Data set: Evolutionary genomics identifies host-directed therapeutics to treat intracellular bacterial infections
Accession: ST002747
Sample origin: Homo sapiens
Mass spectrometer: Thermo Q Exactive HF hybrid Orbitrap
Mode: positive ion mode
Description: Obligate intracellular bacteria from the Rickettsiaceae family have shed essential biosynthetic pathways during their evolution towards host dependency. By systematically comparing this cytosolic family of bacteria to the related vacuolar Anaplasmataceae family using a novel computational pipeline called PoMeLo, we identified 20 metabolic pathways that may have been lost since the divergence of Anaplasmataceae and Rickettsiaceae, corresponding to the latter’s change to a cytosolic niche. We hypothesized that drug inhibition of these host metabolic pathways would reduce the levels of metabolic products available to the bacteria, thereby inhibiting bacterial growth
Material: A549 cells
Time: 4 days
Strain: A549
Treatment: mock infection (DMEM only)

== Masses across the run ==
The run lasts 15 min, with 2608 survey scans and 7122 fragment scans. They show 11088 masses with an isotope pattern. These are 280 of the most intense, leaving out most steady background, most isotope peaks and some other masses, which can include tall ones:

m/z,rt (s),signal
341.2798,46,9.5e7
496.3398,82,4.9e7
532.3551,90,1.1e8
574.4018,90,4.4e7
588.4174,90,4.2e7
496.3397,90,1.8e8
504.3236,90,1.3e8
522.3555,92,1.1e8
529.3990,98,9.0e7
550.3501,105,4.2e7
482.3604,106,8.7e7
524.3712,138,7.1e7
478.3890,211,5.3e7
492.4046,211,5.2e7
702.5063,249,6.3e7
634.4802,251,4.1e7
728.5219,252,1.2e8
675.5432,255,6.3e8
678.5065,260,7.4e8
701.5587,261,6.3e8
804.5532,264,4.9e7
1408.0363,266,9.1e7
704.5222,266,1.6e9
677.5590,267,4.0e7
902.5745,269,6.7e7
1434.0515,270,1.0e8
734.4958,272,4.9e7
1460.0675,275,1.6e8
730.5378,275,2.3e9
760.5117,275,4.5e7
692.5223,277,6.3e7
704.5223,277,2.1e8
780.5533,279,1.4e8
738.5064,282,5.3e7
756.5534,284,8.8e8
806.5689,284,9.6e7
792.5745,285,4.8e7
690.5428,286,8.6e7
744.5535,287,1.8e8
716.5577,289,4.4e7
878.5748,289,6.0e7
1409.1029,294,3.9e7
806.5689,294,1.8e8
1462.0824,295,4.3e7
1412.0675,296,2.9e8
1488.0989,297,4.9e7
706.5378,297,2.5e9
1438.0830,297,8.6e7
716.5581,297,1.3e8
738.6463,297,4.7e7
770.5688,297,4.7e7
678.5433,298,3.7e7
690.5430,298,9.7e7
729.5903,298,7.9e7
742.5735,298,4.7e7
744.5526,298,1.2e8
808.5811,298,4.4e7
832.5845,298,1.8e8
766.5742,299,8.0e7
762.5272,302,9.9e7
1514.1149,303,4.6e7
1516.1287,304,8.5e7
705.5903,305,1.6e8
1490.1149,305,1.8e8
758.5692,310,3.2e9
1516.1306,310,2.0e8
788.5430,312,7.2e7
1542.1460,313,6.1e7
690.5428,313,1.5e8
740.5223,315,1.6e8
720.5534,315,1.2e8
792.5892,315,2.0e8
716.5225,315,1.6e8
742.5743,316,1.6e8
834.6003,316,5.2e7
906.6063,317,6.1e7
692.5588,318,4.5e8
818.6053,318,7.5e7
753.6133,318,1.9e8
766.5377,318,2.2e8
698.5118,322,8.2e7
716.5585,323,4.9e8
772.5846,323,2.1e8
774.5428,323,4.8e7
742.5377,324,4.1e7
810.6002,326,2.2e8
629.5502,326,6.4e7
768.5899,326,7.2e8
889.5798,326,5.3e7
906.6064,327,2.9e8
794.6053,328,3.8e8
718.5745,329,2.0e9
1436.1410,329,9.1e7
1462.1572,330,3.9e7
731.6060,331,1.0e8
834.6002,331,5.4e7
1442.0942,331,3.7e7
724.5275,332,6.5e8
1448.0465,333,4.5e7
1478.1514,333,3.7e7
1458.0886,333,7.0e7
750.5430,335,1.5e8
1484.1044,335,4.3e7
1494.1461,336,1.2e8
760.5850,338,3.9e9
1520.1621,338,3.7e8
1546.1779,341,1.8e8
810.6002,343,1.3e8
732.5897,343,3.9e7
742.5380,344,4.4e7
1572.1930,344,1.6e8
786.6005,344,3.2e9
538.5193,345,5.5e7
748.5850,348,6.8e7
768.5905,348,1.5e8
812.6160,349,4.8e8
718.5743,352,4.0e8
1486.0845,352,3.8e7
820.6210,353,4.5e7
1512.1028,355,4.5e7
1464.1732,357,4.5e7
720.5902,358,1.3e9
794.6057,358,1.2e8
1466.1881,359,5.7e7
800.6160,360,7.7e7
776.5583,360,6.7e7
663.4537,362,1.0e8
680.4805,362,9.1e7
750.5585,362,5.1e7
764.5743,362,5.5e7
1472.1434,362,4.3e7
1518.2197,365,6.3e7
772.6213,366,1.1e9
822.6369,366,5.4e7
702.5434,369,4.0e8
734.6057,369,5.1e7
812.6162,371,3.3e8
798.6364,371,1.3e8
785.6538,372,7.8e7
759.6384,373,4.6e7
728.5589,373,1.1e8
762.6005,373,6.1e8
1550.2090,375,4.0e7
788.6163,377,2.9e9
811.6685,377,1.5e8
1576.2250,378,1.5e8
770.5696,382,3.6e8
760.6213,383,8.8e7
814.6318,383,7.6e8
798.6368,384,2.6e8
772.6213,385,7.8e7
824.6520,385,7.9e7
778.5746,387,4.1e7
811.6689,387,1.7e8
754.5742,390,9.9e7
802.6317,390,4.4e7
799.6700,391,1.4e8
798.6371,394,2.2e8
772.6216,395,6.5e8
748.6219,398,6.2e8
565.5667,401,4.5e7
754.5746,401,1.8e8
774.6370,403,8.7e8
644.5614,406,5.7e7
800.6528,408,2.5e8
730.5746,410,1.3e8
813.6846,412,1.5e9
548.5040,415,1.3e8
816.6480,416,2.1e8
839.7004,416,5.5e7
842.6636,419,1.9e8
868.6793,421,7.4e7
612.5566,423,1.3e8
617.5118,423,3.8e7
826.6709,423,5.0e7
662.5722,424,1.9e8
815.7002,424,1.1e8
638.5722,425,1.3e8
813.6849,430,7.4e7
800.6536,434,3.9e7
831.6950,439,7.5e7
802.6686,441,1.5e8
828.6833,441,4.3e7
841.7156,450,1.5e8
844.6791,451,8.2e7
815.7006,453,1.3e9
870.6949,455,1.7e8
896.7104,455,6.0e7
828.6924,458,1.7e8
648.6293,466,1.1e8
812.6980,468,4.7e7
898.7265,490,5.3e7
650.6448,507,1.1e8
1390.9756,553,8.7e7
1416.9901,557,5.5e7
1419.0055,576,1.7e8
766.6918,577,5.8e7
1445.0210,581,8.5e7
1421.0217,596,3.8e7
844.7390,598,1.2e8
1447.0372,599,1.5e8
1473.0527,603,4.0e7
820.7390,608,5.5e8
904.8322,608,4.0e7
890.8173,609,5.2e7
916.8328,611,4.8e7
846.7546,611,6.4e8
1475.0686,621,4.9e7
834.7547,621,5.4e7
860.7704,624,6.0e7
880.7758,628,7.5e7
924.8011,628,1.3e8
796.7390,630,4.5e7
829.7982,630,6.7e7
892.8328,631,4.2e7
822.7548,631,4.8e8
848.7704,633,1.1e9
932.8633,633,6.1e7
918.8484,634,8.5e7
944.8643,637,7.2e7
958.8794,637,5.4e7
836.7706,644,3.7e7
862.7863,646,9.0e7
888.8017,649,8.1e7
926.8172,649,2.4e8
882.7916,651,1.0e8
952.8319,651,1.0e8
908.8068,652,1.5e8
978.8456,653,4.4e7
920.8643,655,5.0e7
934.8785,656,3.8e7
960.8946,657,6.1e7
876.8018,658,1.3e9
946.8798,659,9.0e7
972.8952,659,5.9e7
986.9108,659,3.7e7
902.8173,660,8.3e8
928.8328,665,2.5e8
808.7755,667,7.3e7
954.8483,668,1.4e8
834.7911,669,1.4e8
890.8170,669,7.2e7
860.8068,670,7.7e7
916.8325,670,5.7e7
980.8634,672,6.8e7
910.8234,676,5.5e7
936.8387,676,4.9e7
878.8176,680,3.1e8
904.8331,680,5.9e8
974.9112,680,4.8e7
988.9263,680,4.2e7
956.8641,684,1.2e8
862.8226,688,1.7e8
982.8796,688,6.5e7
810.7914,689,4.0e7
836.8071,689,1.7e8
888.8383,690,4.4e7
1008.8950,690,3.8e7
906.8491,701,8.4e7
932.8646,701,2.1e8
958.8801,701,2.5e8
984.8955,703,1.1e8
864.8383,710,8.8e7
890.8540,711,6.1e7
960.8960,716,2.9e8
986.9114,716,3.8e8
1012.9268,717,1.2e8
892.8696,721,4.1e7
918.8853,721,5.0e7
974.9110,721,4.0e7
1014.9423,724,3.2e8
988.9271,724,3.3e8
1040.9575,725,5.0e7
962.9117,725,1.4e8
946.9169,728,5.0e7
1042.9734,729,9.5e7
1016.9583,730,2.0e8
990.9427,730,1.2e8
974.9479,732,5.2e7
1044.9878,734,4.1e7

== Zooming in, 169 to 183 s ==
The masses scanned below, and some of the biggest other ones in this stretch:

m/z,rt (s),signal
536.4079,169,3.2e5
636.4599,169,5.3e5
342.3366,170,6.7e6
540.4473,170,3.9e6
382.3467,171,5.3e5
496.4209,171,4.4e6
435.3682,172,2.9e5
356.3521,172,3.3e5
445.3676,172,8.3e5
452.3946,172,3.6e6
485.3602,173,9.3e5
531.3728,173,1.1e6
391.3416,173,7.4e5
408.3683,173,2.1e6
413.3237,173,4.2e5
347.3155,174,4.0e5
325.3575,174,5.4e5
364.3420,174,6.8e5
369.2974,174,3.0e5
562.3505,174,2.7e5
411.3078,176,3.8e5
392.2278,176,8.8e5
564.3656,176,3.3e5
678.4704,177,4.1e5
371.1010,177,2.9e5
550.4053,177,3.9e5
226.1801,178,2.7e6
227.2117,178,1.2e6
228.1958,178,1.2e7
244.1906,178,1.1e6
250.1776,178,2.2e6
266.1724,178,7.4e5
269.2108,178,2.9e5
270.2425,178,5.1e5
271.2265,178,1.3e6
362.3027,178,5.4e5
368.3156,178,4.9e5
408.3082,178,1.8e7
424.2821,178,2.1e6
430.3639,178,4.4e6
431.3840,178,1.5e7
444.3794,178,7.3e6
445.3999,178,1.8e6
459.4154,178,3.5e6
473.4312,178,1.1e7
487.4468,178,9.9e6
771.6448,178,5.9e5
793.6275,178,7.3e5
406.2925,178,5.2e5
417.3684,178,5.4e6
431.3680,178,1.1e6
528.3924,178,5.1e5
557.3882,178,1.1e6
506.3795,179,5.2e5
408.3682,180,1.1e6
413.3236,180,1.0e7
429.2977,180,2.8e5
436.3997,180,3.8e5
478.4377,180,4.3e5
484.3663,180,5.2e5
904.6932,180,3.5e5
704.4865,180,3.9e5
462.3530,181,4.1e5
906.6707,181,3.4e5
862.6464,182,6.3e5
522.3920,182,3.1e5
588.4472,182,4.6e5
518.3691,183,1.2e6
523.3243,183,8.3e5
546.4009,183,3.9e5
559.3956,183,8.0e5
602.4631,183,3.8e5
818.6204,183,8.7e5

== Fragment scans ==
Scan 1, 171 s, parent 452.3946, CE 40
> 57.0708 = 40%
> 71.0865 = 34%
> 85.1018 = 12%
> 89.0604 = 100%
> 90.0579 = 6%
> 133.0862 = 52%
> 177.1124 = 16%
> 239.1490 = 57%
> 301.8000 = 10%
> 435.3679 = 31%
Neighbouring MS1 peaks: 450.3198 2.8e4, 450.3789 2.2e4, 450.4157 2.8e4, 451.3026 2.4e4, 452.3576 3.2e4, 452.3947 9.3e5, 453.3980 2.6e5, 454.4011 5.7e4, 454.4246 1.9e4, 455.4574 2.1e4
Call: Likely CCCCCCCCCCCCCCOCCOCCOCCOCCOCCO or a close isomer (C24H50O6, [M+NH4]+). Class: Organooxygen compounds.
Peaks: 57.0708 = C4H9+; 71.0865 = C5H11+; 85.1018 = C6H13+

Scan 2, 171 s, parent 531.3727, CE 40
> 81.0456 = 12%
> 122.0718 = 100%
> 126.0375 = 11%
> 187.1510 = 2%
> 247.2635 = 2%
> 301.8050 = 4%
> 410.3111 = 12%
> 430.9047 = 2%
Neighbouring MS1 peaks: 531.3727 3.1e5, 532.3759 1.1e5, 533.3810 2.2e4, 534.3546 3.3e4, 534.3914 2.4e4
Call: Small ions: 122.0718 C6H8N3+, 81.0456 C4H5N2+.

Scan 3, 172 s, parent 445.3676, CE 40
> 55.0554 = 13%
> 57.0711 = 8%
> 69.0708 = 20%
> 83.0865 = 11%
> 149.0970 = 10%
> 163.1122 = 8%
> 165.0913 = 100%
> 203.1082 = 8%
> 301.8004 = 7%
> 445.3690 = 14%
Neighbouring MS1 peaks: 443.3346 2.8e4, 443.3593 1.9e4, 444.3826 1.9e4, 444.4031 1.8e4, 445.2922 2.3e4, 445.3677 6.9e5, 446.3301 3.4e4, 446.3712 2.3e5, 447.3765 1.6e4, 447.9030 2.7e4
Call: Ion formula C29H49O3+; adduct and structure open. Class: Prenol lipids.
Peaks: 55.0554 = C4H7+; 57.0711 = C4H9+; 69.0708 = C5H9+; 83.0865 = C6H11+; 149.0970 = C10H13O+; 163.1122 = C11H15O+; 165.0913 = C10H13O2+; 203.1082 = C13H15O2+; 445.3690 = C29H49O3+ (precursor)

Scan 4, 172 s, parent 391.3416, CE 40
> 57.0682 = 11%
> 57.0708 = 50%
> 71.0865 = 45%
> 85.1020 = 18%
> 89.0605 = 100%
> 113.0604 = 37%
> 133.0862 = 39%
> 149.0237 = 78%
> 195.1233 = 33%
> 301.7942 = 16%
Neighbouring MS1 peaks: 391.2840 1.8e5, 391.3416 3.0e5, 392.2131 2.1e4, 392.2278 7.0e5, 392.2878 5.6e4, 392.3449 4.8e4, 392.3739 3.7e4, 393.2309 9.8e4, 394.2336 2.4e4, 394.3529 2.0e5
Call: [M+H]+ of C22H46O5; a weak lead is 2-[2-[2-(2-tetradecoxyethoxy)ethoxy]ethoxy]ethanol, CCCCCCCCCCCCCCOCCOCCOCCOCCO or something close to it. Class: Organooxygen compounds.
Peaks: 57.0708 = C4H9+; 71.0865 = C5H11+; 85.1020 = C6H13+; 113.0604 = C6H9O2+; 195.1233 = C8H19O5+

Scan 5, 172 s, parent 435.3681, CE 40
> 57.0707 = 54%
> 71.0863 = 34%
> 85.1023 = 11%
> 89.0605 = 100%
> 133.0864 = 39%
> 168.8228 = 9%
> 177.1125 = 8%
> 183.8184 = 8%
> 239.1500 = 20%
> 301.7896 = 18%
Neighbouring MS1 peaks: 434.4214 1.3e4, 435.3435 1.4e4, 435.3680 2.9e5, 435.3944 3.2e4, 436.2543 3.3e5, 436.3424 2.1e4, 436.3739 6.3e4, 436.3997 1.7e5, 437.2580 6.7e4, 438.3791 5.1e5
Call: Comes out with scan 1, and together they fit one molecule, C24H50O6, as [M+NH4]+ there and [M+H]+ here. [M+H]+ of C24H50O6; a weak lead is CCCCCCCCCCCCCCOCCOCCOCCOCCOCCO or something close to it. Class: Organooxygen compounds.
Peaks: 57.0707 = C4H9+; 71.0863 = C5H11+; 85.1023 = C6H13+; 239.1500 = C10H23O6+

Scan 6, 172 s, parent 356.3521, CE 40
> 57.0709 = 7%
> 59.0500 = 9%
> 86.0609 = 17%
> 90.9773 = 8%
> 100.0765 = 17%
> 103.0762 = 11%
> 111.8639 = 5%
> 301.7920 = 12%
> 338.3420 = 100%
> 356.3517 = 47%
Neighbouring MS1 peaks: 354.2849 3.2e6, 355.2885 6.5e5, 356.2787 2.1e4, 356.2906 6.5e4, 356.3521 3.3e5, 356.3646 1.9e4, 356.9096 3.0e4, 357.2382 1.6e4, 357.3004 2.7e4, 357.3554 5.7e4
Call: Ion formula probably C22H46NO2+. This scan alone may not settle the call.

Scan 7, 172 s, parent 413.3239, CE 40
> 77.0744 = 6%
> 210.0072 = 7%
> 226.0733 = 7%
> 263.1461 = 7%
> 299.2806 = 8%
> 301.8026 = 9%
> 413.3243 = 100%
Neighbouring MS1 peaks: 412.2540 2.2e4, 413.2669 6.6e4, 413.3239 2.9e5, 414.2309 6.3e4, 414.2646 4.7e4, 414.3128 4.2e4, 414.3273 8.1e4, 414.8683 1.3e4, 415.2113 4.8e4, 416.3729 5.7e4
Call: Appears at about the same time as scan 4, and the two masses fit one molecule, C22H46O5, as [M+H]+ there and [M+Na]+ here. The ion is then C22H46NaO5+.

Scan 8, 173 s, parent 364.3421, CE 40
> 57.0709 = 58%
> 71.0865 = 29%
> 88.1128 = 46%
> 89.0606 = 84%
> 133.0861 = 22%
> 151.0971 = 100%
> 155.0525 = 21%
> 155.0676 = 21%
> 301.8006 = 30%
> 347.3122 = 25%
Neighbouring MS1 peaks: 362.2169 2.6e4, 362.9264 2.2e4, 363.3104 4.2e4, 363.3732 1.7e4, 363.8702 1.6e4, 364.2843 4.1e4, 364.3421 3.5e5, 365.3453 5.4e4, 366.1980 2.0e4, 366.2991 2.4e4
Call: Ion formula C20H46NO4+; adduct and structure open. Class: Organooxygen compounds.
Peaks: 57.0709 = C4H9+; 71.0865 = C5H11+; 151.0971 = C6H15O4+

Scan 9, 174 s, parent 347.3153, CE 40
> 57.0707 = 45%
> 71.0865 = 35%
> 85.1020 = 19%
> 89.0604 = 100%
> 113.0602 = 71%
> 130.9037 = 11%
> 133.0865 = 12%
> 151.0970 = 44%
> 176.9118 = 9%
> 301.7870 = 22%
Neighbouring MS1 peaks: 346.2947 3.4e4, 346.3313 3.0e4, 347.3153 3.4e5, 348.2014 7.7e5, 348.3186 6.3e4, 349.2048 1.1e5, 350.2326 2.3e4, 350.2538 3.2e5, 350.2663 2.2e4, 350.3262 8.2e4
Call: Comes out with scan 8, and together they fit one molecule, C20H42O4, as [M+NH4]+ there and [M+H]+ here. So this ion is probably C20H43O4+.
Peaks: 57.0707 = C4H9+; 71.0865 = C5H11+; 85.1020 = C6H13+; 113.0602 = C6H9O2+; 151.0970 = C6H15O4+

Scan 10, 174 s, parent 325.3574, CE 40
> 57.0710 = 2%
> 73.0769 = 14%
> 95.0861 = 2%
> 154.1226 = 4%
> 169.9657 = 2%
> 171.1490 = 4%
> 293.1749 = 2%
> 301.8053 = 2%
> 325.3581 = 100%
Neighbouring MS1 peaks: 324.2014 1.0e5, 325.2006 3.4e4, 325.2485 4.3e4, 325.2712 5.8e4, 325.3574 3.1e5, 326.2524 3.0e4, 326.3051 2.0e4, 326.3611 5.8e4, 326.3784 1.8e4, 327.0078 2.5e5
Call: Small ions: 95.0861 C7H11+, 73.0769 C3H9N2+.

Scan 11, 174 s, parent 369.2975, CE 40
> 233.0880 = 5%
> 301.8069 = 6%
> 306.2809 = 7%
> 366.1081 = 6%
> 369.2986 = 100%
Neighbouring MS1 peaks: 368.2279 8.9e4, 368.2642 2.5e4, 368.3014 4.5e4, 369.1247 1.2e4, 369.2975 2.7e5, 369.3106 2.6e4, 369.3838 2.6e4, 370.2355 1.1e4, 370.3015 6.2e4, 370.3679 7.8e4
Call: Comes out with scan 8, and together they fit one molecule, C20H42O4, as [M+NH4]+ there and [M+Na]+ here. That would make the ion C20H42NaO4+.

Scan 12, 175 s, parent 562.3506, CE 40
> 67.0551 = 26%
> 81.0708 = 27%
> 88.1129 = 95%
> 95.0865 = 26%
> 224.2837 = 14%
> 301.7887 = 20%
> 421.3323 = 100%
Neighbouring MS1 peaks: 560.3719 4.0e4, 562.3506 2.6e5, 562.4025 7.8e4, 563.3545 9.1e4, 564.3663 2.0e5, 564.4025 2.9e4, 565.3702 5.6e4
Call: Ion formula probably C28H53NO8P+. Class: Glycerophospholipids.
Peaks: 67.0551 = C5H7+; 81.0708 = C6H9+; 88.1129 = C5H14N+; 95.0865 = C7H11+; 421.3323 = C26H45O4+

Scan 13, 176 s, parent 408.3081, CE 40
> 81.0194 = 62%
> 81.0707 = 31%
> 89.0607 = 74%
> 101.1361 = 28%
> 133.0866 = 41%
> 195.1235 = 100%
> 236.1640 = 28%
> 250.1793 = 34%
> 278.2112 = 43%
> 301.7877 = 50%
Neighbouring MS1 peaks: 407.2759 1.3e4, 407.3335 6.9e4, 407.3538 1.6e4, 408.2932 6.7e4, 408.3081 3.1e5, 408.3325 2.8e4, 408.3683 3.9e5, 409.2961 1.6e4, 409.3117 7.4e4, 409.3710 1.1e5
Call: Ion formula probably C22H43NNaO4+. Another ion of the same compound would help confirm this. The spectrum may be mixed.
Peaks: 81.0707 = C6H9+; 236.1640 = C12H23NNaO2+; 250.1793 = C13H25NNaO2+; 278.2112 = C15H29NNaO2+

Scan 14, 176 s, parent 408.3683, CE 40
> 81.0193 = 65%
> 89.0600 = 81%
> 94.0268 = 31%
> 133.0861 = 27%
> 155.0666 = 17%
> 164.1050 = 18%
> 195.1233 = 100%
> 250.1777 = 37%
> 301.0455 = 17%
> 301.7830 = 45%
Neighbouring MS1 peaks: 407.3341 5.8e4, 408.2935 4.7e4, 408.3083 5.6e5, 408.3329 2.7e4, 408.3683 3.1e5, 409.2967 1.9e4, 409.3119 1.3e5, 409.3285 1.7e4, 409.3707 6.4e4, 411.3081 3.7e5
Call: Comes out with scan 4, and together they fit one molecule, C22H46O5, as [M+H]+ there and [M+NH4]+ here. The ion is then C22H50NO5+.
Peaks: 195.1233 = C8H19O5+
Structure candidates for C22H46O5 [M+NH4]+, most likely first: 2-[2-[2-(2-tetradecoxyethoxy)ethoxy]ethoxy]ethanol, CCCCCCCCCCCCCCOCCOCCOCCOCCO 24%; other 76%

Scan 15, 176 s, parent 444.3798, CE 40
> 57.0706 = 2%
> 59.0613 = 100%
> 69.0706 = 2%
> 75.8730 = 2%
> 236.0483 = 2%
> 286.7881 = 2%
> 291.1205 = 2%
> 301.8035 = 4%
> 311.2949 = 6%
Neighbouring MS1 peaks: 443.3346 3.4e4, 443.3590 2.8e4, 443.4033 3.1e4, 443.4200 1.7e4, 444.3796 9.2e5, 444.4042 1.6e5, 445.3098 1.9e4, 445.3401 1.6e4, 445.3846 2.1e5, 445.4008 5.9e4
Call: Small ions: 59.0613 C2H7N2+. Candidate ion formulas, none certain: C24H50N3O4+ 0.86. The first would be C24H49N3O4 as [M+H]+.

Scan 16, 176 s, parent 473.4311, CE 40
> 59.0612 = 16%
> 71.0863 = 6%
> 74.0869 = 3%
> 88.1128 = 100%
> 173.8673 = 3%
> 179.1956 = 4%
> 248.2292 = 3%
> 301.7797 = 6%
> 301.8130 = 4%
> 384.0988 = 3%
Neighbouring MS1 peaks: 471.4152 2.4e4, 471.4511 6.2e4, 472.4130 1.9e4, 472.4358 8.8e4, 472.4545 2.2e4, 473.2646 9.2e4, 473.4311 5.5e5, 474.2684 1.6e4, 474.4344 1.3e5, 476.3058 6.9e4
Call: Candidate ion formulas, none certain: C27H57N2O4+ 0.81. Under C27H57N2O4+: fragments: 88.1128 C5H14N+, 71.0863 C5H11+, 59.0612 C2H7N2+.

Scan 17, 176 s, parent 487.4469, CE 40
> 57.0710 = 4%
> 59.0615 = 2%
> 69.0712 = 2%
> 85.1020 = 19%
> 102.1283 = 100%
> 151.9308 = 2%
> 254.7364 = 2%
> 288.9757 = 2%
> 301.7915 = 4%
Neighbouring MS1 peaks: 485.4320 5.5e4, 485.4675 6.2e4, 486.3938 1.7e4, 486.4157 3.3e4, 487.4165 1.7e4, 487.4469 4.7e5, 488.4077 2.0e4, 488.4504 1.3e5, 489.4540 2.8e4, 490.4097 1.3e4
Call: Candidate ion formulas, none certain: C28H59N2O4+ 0.81. Under C28H59N2O4+: peaks explained: 102.1283 C6H16N+, 85.1020 C6H13+.

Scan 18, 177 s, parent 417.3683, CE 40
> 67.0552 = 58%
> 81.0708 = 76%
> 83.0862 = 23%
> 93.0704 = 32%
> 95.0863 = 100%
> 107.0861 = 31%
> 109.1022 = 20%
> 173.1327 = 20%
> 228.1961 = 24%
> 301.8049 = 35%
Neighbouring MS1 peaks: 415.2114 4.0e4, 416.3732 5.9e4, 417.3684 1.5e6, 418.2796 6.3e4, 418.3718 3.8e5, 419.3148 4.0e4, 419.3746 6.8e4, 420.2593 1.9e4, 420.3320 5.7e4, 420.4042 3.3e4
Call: Small ions: 109.1022 C8H13+, 107.0861 C8H11+, 95.0863 C7H11+, 93.0704 C7H9+, 83.0862 C6H11+, 81.0708 C6H9+.

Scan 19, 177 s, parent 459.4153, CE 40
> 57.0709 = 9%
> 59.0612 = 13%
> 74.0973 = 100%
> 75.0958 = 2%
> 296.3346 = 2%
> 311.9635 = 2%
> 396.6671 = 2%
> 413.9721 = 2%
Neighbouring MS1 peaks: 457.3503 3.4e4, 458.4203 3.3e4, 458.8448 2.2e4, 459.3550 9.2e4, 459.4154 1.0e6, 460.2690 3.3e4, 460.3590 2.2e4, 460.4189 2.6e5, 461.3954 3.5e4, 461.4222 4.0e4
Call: Small ions: 74.0973 C4H12N+, 59.0612 C2H7N2+. Candidate ion formulas, none certain: C26H55N2O4+ 0.41.

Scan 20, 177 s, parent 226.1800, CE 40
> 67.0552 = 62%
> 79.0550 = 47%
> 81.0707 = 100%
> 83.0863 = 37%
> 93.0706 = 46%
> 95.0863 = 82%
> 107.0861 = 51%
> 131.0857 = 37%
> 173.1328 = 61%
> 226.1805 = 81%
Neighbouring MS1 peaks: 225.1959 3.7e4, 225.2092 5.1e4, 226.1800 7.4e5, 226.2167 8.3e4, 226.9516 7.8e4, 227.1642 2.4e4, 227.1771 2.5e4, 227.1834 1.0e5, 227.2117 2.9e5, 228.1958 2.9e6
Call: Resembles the [M+H-H2O]+ spectrum of Brassylic acid (O=C(O)CCCCCCCCCCCC(=O)O, m/z 227.1642); the precursor differs by +HN -O. Ion formula C13H24NO2+. The formula is firmer than the structure.
Peaks: 79.0550 = C6H7+; 81.0707 = C6H9+; 83.0863 = C6H11+; 93.0706 = C7H9+; 95.0863 = C7H11+; 107.0861 = C8H11+; 131.0857 = C10H11+; 173.1328 = C13H17+; 226.1805 = C13H24NO2+ (precursor)

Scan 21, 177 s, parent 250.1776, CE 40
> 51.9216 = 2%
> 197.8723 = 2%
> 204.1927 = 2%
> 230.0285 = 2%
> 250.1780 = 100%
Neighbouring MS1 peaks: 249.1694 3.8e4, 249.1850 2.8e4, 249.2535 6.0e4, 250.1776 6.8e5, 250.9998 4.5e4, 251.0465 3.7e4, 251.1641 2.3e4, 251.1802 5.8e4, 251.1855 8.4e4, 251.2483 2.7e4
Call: Ion formula C13H25NNaO2+; adduct and structure open. Another ion of the same compound would help confirm this.

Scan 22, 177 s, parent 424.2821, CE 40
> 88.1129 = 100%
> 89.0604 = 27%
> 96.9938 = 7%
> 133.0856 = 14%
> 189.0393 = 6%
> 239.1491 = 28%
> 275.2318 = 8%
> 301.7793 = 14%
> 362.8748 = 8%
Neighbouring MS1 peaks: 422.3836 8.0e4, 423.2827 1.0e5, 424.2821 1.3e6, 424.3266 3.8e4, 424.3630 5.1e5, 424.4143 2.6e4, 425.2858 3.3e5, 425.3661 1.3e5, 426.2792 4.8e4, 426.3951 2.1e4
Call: Elutes with scan 13, and the two masses fit one molecule, C22H43NO4, as [M+Na]+ there and [M+K]+ here. So this ion is probably C22H43KNO4+.
Peaks: 88.1129 = C5H14N+

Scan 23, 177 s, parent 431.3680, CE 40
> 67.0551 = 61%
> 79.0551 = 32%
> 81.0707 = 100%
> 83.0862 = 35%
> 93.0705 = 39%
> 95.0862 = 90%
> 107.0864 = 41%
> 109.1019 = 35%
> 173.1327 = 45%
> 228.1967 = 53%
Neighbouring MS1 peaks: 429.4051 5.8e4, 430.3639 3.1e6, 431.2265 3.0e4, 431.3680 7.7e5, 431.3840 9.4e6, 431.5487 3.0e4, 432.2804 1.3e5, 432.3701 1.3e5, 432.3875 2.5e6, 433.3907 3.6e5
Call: Small ions: 109.1019 C8H13+, 107.0864 C8H11+, 95.0862 C7H11+, 93.0705 C7H9+, 83.0862 C6H11+, 81.0707 C6H9+, 79.0551 C6H7+, 67.0551 C5H7+. The spectrum may be mixed.

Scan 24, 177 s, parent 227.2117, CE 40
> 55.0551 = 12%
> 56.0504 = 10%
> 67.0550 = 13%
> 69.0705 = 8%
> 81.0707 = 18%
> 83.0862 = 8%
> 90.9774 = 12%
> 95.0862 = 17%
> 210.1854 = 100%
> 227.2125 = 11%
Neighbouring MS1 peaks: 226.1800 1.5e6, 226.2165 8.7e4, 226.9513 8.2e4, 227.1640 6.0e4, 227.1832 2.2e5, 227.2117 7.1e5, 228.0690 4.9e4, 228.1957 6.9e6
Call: Ion C13H27N2O+, likely [M+H]+ of C13H26N2O; structure open.

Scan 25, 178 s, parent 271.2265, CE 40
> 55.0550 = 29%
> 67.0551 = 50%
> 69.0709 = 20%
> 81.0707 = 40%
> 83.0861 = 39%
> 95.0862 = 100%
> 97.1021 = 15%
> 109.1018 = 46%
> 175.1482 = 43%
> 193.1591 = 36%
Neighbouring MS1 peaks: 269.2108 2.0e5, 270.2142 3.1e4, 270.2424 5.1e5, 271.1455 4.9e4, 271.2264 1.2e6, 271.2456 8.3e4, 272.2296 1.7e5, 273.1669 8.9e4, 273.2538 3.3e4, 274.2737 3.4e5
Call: Ion formula C16H31O3+; adduct and structure open.
Peaks: 55.0550 = C4H7+; 67.0551 = C5H7+; 69.0709 = C5H9+; 81.0707 = C6H9+; 83.0861 = C6H11+; 95.0862 = C7H11+; 97.1021 = C7H13+; 109.1018 = C8H13+; 175.1482 = C13H19+; 193.1591 = C13H21O+

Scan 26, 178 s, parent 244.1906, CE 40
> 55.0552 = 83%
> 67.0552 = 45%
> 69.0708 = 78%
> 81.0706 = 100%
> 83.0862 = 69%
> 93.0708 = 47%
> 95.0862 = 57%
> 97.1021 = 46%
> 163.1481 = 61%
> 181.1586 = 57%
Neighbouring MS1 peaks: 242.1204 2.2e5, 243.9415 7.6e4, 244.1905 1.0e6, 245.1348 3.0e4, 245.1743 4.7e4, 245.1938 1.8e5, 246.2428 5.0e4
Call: Ion C13H26NO3+, likely [M+H]+ of C13H25NO3; structure open.
Peaks: 55.0552 = C4H7+; 67.0552 = C5H7+; 69.0708 = C5H9+; 81.0706 = C6H9+; 83.0862 = C6H11+; 93.0708 = C7H9+; 95.0862 = C7H11+; 97.1021 = C7H13+

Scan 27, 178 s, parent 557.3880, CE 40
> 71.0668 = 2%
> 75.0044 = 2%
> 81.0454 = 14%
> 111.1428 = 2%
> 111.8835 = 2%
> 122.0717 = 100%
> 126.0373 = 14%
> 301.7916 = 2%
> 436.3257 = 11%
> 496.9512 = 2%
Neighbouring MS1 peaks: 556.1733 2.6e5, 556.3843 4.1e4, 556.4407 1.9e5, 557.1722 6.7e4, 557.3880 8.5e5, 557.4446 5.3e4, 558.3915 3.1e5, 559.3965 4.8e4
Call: Ion C32H53N4O2S+, likely [M]+ of C32H53N4O2S; structure open. Class: Diazines.
Peaks: 81.0454 = C4H5N2+; 122.0717 = C6H8N3+; 126.0373 = C6H8NS+
Structure candidates for C32H53N4O2S [M]+, most likely first: CCCCCCCCC=CCCCCCCCCCC(=O)OCCc1sc[n+](Cc2cnc(C)nc2N)c1C (in silico) 15%; CCCCCCCCC=CCCCCCCCCCC(=O)Nc1nc(C)ncc1C[n+]1csc(CCO)c1C (in silico) 6%; other 79%

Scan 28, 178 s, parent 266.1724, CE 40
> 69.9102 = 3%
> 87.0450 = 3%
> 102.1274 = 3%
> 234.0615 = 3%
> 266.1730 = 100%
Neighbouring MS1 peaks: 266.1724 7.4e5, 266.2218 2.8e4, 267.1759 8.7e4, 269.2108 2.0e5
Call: Elutes with scan 26, and together they fit one molecule, C13H25NO3, as [M+H]+ there and [M+Na]+ here. So this ion is probably C13H25NNaO3+.
Peaks: 87.0450 = C4H7O2+; 102.1274 = C6H16N+; 266.1730 = C13H25NNaO3+ (precursor)

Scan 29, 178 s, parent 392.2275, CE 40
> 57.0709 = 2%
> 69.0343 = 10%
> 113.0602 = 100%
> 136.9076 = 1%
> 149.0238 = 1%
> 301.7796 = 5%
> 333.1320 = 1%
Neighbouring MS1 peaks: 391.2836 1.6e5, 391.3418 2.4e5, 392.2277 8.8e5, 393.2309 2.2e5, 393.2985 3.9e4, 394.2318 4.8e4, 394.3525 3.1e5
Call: [M+NH4]+ of C18H30O8; a weak lead is C=C(C)C(=O)OCCOCCOCCOCCOCCOC(=O)C(=C)C or something close to it.
Peaks: 69.0343 = C4H5O+; 113.0602 = C6H9O2+
Structure candidates for C18H30O8 [M+NH4]+, most likely first: C=C(C)C(=O)OCCOCCOCCOCCOCCOC(=O)C(=C)C 37%; other 63%

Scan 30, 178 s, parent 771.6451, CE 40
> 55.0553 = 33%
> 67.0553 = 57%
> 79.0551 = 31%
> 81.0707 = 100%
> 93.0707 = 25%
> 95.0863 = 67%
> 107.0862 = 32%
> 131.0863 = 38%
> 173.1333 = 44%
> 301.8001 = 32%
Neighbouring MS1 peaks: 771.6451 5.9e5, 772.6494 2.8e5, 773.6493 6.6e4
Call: Small ions: 173.1333 C13H17+, 131.0863 C10H11+, 107.0862 C8H11+, 95.0863 C7H11+, 93.0707 C7H9+, 81.0707 C6H9+, 79.0551 C6H7+.

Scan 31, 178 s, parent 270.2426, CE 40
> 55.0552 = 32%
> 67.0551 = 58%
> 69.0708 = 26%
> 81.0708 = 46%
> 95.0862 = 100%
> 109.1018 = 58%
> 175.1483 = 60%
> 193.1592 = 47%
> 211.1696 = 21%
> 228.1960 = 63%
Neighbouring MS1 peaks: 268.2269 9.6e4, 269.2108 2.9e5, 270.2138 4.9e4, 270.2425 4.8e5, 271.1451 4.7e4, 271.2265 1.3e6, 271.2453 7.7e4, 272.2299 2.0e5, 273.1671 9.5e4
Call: Ion formula C16H32NO2+; adduct and structure open.
Peaks: 55.0552 = C4H7+; 67.0551 = C5H7+; 69.0708 = C5H9+; 81.0708 = C6H9+; 95.0862 = C7H11+; 109.1018 = C8H13+; 175.1483 = C13H19+; 193.1592 = C13H21O+; 211.1696 = C13H23O2+

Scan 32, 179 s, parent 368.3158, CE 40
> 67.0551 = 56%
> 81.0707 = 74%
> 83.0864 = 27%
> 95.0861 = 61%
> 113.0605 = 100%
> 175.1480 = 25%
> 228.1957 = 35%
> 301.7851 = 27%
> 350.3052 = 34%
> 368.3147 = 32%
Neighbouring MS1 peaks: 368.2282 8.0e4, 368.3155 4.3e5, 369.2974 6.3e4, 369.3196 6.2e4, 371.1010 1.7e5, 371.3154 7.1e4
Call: Ion formula C22H42NO3+; adduct and structure open.
Peaks: 67.0551 = C5H7+; 81.0707 = C6H9+; 83.0864 = C6H11+; 95.0861 = C7H11+; 113.0605 = C6H9O2+; 368.3147 = C22H42NO3+ (precursor)

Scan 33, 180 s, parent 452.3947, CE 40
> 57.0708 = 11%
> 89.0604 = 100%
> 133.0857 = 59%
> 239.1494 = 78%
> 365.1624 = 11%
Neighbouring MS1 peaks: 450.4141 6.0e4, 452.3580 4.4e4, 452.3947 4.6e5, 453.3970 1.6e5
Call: Likely CCCCCCCCCCCCCCOCCOCCOCCOCCOCCO or a close isomer (C24H50O6, [M+NH4]+). Class: Organooxygen compounds.
Peaks: 57.0708 = C4H9+; 239.1494 = C10H23O6+

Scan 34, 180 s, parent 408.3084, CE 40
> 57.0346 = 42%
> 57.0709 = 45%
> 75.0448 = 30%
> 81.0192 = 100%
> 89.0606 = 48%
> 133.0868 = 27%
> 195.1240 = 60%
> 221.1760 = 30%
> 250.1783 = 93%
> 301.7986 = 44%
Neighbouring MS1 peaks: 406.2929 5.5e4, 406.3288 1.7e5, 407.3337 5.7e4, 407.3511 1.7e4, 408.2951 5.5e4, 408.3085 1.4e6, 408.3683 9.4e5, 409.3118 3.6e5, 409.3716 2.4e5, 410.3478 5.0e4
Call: Ion formula C22H43NNaO4+; adduct and structure open. Another ion of the same compound would help confirm this.
Peaks: 57.0346 = C3H5O+; 57.0709 = C4H9+; 75.0448 = C3H7O2+; 221.1760 = C11H25O4+; 250.1783 = C13H25NNaO2+

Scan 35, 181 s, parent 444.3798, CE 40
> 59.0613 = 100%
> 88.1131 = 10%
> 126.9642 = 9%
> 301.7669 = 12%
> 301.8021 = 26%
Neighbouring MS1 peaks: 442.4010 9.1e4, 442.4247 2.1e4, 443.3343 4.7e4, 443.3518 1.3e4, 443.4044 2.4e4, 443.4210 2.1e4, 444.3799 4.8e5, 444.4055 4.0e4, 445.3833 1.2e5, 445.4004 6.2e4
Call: Candidate ion formulas, none certain: C24H50N3O4+ 0.54. The first would be C24H49N3O4 as [M+H]+. Under C24H50N3O4+: peaks explained: 88.1131 C5H14N+, 59.0613 C2H7N2+.

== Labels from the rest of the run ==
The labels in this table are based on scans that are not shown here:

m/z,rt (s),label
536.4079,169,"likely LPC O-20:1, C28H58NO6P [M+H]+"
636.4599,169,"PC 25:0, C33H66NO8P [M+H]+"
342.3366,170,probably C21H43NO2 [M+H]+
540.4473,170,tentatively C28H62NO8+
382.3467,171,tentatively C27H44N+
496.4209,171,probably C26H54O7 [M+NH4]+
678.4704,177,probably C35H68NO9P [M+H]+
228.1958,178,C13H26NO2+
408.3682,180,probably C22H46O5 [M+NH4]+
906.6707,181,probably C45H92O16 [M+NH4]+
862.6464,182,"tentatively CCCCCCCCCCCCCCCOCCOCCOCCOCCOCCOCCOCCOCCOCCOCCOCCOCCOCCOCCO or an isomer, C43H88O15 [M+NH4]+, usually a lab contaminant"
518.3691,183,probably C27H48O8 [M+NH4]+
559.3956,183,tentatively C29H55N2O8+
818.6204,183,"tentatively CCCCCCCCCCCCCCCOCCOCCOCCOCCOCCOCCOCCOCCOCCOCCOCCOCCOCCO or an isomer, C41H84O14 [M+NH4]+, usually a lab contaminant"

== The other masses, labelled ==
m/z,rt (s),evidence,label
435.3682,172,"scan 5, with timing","probably [M+H]+ of the molecule that gives 452.3946 (likely CCCCCCCCCCCCCCOCCOCCOCCOCCOCCO or an isomer), usually a lab contaminant"
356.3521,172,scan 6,tentatively C22H46NO2+
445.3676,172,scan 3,C29H49O3+
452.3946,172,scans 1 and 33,"likely CCCCCCCCCCCCCCOCCOCCOCCOCCOCCO or an isomer, C24H50O6 [M+NH4]+, usually a lab contaminant"
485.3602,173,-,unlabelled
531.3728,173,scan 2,unlabelled
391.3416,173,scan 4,"tentatively 2-[2-[2-(2-tetradecoxyethoxy)ethoxy]ethoxy]ethanol or an isomer, C22H46O5 [M+H]+, usually a lab contaminant"
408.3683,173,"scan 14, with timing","probably [M+NH4]+ of the molecule that gives 391.3416 (C22H46O5), usually a lab contaminant"
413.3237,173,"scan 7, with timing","probably [M+Na]+ of the molecule that gives 391.3416 (C22H46O5), usually a lab contaminant"
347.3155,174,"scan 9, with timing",probably [M+H]+ of the molecule that gives 364.3420 (C20H42O4)
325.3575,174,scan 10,unlabelled
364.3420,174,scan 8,"C20H46NO4+, which with 347.3155 and 369.2974 fits [M+NH4]+ of C20H42O4"
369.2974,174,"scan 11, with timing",probably [M+Na]+ of the molecule that gives 364.3420 (C20H42O4)
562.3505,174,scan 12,tentatively C28H53NO8P+
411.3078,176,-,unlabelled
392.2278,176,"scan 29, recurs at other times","tentatively C=C(C)C(=O)OCCOCCOCCOCCOCCOC(=O)C(=C)C or an isomer, C18H30O8 [M+NH4]+, usually a lab contaminant (perhaps background, or a peak's tail)"
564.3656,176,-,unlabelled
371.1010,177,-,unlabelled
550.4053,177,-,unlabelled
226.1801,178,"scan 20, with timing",probably [M+H-H2O]+ of the molecule that gives 244.1906 (C13H25NO3)
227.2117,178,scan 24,probably C13H26N2O [M+H]+
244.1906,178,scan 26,probably C13H25NO3 [M+H]+
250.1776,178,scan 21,probably C13H25NNaO2+
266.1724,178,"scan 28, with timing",probably [M+Na]+ of the molecule that gives 244.1906 (C13H25NO3)
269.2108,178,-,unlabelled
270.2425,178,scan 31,C16H32NO2+
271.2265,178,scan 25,C16H31O3+
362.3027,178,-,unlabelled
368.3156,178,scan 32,C22H42NO3+
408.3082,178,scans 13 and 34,"tentatively C22H43NNaO4+ (the spectrum may be mixed), which with 424.2821 and 793.6275 fits [M+Na]+ of C22H43NO4"
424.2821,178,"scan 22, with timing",probably [M+K]+ of the molecule that gives 408.3082 (tentatively C22H43NO4)
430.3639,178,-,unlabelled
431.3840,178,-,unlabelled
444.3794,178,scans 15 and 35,unlabelled
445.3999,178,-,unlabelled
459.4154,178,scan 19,unlabelled
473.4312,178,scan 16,unlabelled
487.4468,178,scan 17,unlabelled
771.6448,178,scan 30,unlabelled
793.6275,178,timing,probably [2M+Na]+ of the molecule that gives 408.3082 (tentatively C22H43NO4)
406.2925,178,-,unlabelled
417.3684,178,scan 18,unlabelled
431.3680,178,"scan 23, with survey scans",probably an isotope peak of 430.3639
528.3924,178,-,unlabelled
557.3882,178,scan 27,probably C32H53N4O2S [M]+
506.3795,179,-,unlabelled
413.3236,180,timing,probably [M+Na]+ of the molecule that gives 408.3682 (C22H46O5)
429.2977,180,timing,probably [M+K]+ of the molecule that gives 408.3682 (C22H46O5)
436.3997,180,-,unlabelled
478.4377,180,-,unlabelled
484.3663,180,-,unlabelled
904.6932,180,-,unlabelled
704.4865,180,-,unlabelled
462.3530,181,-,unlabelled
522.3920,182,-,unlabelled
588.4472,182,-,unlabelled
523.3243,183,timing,probably [M+Na]+ of the molecule that gives 518.3691 (C27H48O8)
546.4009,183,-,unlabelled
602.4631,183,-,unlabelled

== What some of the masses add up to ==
- At 172 s, 2 masses probably come from one molecule, likely CCCCCCCCCCCCCCOCCOCCOCCOCCOCCO or an isomer (C24H50O6), usually a lab contaminant: 452.3946 [M+NH4]+ and 435.3682 [M+H]+.
- At 173 s, 3 masses probably come from one molecule, tentatively 2-[2-[2-(2-tetradecoxyethoxy)ethoxy]ethoxy]ethanol or an isomer (C22H46O5), usually a lab contaminant: 391.3416 [M+H]+, 413.3237 [M+Na]+ and 408.3683 [M+NH4]+.
- At 174 s, 3 masses probably come from one molecule, C20H42O4: 364.3420 [M+NH4]+, 347.3155 [M+H]+ and 369.2974 [M+Na]+.
- At 178 s, 3 masses probably come from one molecule, C13H25NO3: 244.1906 [M+H]+, 266.1724 [M+Na]+ and 226.1801 [M+H-H2O]+.
- At 178 s, 3 masses probably come from one molecule, C22H43NO4: 408.3082 [M+Na]+, 424.2821 [M+K]+ and 793.6275 [2M+Na]+.
- At 180 s, 3 masses probably come from one molecule, C22H46O5: 408.3682 [M+NH4]+, 413.3236 [M+Na]+ and 429.2977 [M+K]+.
- At 183 s, 2 masses probably come from one molecule, C27H48O8: 518.3691 [M+NH4]+ and 523.3243 [M+Na]+.